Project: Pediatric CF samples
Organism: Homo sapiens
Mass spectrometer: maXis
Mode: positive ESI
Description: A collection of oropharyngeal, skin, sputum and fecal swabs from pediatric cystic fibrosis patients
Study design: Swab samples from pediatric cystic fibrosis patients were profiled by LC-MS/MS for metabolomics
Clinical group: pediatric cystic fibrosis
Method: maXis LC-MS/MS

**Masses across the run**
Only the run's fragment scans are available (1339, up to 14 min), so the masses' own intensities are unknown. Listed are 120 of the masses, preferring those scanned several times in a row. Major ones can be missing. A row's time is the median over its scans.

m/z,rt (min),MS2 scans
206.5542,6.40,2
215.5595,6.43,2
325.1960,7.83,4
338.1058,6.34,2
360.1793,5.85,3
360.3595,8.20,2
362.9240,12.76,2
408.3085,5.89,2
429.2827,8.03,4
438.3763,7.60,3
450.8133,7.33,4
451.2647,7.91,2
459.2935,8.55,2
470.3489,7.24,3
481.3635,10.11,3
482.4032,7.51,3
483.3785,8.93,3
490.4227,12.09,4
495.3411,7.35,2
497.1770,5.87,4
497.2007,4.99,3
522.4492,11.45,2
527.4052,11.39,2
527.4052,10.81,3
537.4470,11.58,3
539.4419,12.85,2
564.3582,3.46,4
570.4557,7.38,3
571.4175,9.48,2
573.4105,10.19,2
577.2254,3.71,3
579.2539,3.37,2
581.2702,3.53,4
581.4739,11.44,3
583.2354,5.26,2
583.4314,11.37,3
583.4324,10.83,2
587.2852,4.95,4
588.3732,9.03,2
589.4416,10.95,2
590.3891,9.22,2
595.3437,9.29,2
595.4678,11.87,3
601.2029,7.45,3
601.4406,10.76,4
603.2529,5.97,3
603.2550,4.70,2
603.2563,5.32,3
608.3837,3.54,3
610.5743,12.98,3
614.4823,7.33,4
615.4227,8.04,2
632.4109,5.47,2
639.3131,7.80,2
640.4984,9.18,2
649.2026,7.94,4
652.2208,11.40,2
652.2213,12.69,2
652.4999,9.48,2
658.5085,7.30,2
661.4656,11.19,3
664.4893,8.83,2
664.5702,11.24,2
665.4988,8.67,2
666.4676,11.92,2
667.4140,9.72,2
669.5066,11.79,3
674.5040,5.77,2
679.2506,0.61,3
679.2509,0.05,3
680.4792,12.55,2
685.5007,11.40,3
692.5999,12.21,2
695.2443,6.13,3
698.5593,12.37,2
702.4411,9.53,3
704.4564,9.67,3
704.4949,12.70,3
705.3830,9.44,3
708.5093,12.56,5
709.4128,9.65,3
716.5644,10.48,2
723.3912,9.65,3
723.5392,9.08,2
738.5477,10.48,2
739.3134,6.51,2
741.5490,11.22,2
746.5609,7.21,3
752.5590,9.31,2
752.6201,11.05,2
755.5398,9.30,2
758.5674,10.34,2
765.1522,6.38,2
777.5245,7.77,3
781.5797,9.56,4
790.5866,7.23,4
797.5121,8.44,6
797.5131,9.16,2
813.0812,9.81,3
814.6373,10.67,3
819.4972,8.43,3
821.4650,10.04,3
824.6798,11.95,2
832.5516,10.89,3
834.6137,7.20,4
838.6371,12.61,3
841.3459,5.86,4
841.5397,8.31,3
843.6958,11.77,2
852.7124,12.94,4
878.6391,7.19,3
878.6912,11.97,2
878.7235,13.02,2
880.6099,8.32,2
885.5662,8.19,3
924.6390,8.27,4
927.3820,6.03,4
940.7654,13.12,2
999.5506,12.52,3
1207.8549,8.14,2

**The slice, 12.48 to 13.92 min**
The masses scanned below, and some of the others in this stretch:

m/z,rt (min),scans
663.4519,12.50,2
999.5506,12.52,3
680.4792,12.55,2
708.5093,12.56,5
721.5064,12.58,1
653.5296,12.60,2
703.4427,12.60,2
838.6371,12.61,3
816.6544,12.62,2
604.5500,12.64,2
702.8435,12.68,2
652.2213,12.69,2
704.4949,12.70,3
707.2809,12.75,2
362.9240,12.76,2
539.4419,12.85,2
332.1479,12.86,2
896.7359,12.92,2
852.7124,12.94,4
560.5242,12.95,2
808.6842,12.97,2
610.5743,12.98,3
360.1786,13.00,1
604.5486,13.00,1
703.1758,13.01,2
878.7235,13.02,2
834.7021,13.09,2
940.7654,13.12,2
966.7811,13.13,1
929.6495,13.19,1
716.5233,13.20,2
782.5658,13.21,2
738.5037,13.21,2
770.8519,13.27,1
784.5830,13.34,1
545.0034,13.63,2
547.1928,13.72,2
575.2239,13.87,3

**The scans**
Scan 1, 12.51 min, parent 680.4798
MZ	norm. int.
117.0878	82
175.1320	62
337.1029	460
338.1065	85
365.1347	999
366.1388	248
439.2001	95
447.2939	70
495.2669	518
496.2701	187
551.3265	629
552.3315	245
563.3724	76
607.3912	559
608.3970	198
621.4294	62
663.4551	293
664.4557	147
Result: Best ion formula, uncertain: C42H67NO4P+. (p = 0.84). Likely class: Organic phosphoric acids and derivatives. A better scan would help confirm this.
Peak formulas, by exact mass:
439.2001 = C26H32O4P+
495.2669 = C30H40O4P+
551.3265 = C34H48O4P+
607.3912 = C38H56O4P+
663.4551 = C42H64O4P+

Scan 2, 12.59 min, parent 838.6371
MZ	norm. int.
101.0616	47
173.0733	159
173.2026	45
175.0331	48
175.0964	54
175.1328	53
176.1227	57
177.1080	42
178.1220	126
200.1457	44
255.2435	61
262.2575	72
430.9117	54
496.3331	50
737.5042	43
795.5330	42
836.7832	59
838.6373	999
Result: Best ion formula, uncertain: C46H89NNaO10+. Another ion of the same compound would help confirm this.

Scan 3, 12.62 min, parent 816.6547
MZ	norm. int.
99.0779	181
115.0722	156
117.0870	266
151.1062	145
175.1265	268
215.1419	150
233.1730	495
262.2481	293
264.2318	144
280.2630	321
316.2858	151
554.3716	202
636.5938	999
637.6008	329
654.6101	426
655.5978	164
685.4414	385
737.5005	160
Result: Likely the lipid HexCer 40:1;O4 (C46H89NO10, [M+H]+).

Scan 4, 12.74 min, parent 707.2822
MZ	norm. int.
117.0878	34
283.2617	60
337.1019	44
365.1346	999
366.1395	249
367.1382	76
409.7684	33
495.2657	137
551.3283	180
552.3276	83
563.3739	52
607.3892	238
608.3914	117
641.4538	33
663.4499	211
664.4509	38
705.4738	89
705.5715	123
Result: Best ion formula, uncertain: C40H44NaO10+. A better scan would help confirm this. (p = 0.78).
Peak formulas, by exact mass:
365.1346 = C20H22NaO5+

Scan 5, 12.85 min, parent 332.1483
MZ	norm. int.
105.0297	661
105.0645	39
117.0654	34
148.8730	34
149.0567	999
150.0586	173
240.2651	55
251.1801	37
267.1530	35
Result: Ion formula C18H22NO5+; adduct and structure open. A better scan would help confirm this. Much of the strong signal is not assigned to this ion.

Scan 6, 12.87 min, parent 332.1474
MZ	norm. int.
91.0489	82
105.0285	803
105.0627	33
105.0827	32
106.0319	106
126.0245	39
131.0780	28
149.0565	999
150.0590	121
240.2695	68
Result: Best ion formula, uncertain: C18H22NO5+. A better scan would help confirm this. Much of the strong signal is not assigned to this ion.

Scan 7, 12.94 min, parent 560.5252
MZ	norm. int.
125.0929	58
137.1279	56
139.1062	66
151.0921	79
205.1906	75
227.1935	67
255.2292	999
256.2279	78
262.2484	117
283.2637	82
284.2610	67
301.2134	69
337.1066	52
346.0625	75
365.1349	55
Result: Best ion formula, uncertain: C33H70NO5+. A better scan would help confirm this. Much of the strong signal is not assigned to this ion.

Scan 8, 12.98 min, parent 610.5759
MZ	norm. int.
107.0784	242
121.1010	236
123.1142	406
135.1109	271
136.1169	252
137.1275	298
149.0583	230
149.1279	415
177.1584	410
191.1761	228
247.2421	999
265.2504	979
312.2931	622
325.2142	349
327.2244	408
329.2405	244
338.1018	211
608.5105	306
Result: [M+NH4]+ of C38H72O4; a weak lead is 2-[(Z)-octadec-9-enoyl]oxyicosanoic acid, CCCCCCCCC=CCCCCCCCC(=O)OC(CCCCCCCCCCCCCCCCCC)C(=O)O or something close to it.

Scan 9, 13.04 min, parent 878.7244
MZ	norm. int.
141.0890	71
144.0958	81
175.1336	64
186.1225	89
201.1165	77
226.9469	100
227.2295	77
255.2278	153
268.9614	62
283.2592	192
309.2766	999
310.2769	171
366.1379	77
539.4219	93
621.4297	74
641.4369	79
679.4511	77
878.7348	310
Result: Best ion formula, uncertain: C56H96NO6+. A better scan would help confirm this. (p = 0.70).
Peak formulas, by exact mass:
309.2766 = C20H37O2+

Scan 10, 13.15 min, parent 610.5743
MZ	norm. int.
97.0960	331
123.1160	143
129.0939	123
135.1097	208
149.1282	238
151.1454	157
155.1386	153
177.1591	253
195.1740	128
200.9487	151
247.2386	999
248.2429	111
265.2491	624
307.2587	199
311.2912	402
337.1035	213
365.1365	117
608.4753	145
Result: C38H76NO4+; most likely C38H72O4 as [M+NH4]+. No structure assigned. Much of the strong signal is not assigned to this ion.

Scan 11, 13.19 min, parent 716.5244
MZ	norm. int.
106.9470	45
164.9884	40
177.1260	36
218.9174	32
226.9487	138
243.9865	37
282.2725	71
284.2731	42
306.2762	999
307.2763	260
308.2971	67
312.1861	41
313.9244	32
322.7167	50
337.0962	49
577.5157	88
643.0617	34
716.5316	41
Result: Best ion formula, uncertain: C39H75NO8P+. Another ion of the same compound would help confirm this.

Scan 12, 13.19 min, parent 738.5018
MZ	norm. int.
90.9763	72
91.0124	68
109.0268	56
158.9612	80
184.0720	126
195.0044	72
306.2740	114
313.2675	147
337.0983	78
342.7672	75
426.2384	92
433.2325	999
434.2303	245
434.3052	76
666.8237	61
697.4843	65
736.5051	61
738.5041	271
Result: Likely LNAPE 16:0/N-18:2, CCCCCC=CCC=CCCCCCCCC(=O)NCCOP(=O)(O)OCC(O)COC(=O)CCCCCCCCCCCCCCC or a close isomer (C39H74NO8P, [M+Na]+). (p = 0.75). Likely class: Glycerophospholipids.
Peak formulas, by exact mass:
434.2303 = C20H37NO7P+
738.5041 = precursor

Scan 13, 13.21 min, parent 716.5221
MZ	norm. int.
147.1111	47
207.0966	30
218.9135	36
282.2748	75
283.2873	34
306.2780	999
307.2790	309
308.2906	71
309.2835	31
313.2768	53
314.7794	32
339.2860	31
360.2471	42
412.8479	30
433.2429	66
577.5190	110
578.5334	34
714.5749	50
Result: Comes out with scan 12, and together they fit one molecule, C39H74NO8P, as [M+Na]+ there and [M+H]+ here. [M+H]+ of C39H74NO8P; a weak lead is LNAPE 16:0/N-18:2, CCCCCC=CCC=CCCCCCCCC(=O)NCCOP(=O)(O)OCC(O)COC(=O)CCCCCCCCCCCCCCC or something close to it. Another ion of the same compound would help confirm this. (p = 0.68).
Peak formulas, by exact mass:
306.2780 = C20H36NO+
577.5190 = C37H69O4+

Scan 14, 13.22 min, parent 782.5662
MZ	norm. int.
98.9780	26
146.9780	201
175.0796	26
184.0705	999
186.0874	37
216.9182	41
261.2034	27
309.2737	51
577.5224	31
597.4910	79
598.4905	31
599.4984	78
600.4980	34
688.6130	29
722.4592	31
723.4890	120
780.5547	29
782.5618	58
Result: Best ion formula, uncertain: C42H82NNaO8P+. (p = 0.64).
Peak formulas, by exact mass:
599.4984 = C37H68NaO4+
723.4890 = C39H73NaO8P+
782.5618 = precursor

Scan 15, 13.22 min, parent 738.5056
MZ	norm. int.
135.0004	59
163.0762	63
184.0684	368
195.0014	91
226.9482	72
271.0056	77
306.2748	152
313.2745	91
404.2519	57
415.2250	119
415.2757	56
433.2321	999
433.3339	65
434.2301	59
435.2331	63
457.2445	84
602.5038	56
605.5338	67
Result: [M+Na]+ of C39H74NO8P; a weak lead is LNAPE 16:0/N-18:2, CCCCCC=CCC=CCCCCCCCC(=O)NCCOP(=O)(O)OCC(O)COC(=O)CCCCCCCCCCCCCCC or something close to it. A better scan would help confirm this. (p = 0.69).
Peak formulas, by exact mass:
195.0014 = C3H9NaO6P+
306.2748 = C18H37NNaO+
404.2519 = C18H40NNaO5P+
415.2250 = C21H36O6P+
434.2301 = C20H37NO7P+

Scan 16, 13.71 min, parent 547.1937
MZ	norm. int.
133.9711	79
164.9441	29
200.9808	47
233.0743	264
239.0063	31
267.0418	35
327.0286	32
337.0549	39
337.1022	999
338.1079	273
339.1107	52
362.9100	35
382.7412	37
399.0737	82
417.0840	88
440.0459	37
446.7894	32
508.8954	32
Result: Tentative formulas, best first: C23H35N2O11S+ 0.27.

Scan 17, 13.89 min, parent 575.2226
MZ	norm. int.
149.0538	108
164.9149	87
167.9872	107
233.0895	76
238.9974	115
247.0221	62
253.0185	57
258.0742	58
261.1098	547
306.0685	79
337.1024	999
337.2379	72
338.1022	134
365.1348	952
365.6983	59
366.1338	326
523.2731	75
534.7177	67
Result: C31H36NaO9+; most likely C31H36O9 as [M+Na]+. No structure assigned. (p = 0.75).
Peak formulas, by exact mass:
247.0221 = C12H7O6+
261.1098 = C13H18NaO4+
337.1024 = C18H18NaO5+
365.1348 = C20H22NaO5+

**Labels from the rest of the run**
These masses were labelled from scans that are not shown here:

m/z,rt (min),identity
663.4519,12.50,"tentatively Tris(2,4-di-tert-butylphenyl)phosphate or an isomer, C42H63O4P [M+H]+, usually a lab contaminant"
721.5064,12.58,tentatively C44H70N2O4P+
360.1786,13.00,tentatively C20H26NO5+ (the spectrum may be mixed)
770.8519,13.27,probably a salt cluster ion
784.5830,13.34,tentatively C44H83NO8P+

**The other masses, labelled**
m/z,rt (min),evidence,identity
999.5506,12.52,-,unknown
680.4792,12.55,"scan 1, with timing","probably [M+NH4]+ of the molecule that gives 663.4519 (tentatively Tris(2,4-di-tert-butylphenyl)phosphate or an isomer), usually a lab contaminant"
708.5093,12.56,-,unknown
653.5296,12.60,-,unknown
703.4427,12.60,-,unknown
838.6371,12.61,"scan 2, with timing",probably [M+Na]+ of the molecule that gives 816.6544 (likely HexCer 40:1;O4)
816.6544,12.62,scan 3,"likely HexCer 40:1;O4, C46H89NO10 [M+H]+"
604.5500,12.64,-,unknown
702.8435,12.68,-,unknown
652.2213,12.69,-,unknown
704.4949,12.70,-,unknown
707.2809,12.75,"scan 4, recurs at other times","tentatively C40H44NaO10+ (perhaps background, or a peak's tail)"
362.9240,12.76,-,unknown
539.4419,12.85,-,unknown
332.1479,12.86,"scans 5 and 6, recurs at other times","probably C18H22NO5+ (the spectrum may be mixed) (perhaps background, or a peak's tail)"
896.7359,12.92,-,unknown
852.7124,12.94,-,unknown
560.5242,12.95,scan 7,tentatively C33H70NO5+ (the spectrum may be mixed)
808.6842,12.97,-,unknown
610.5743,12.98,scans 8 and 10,"tentatively 2-[(Z)-octadec-9-enoyl]oxyicosanoic acid or an isomer, C38H72O4 [M+NH4]+"
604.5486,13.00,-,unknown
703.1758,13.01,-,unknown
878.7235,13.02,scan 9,tentatively C56H96NO6+
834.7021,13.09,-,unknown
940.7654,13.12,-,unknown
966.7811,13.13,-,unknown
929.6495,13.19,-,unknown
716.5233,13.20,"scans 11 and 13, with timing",probably [M+H]+ of the molecule that gives 738.5037 (likely LNAPE 16:0/N-18:2 or an isomer)
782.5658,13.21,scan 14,tentatively C42H82NNaO8P+
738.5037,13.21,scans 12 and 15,"likely LNAPE 16:0/N-18:2 or an isomer, C39H74NO8P [M+Na]+"
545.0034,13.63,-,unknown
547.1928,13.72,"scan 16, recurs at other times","unknown (perhaps background, or a peak's tail)"
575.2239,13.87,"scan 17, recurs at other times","probably C31H36O9 [M+Na]+ (perhaps background, or a peak's tail)"

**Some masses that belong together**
- At 12.50 min, 2 masses probably come from one molecule, tentatively Tris(2,4-di-tert-butylphenyl)phosphate or an isomer (C42H63O4P), usually a lab contaminant: 663.4519 [M+H]+ and 680.4792 [M+NH4]+.
- At 12.62 min, 2 masses probably come from one molecule, likely HexCer 40:1;O4 (C46H89NO10): 816.6544 [M+H]+ and 838.6371 [M+Na]+.
- At 13.21 min, 2 masses probably come from one molecule, likely LNAPE 16:0/N-18:2 or an isomer (C39H74NO8P): 738.5037 [M+Na]+ and 716.5233 [M+H]+.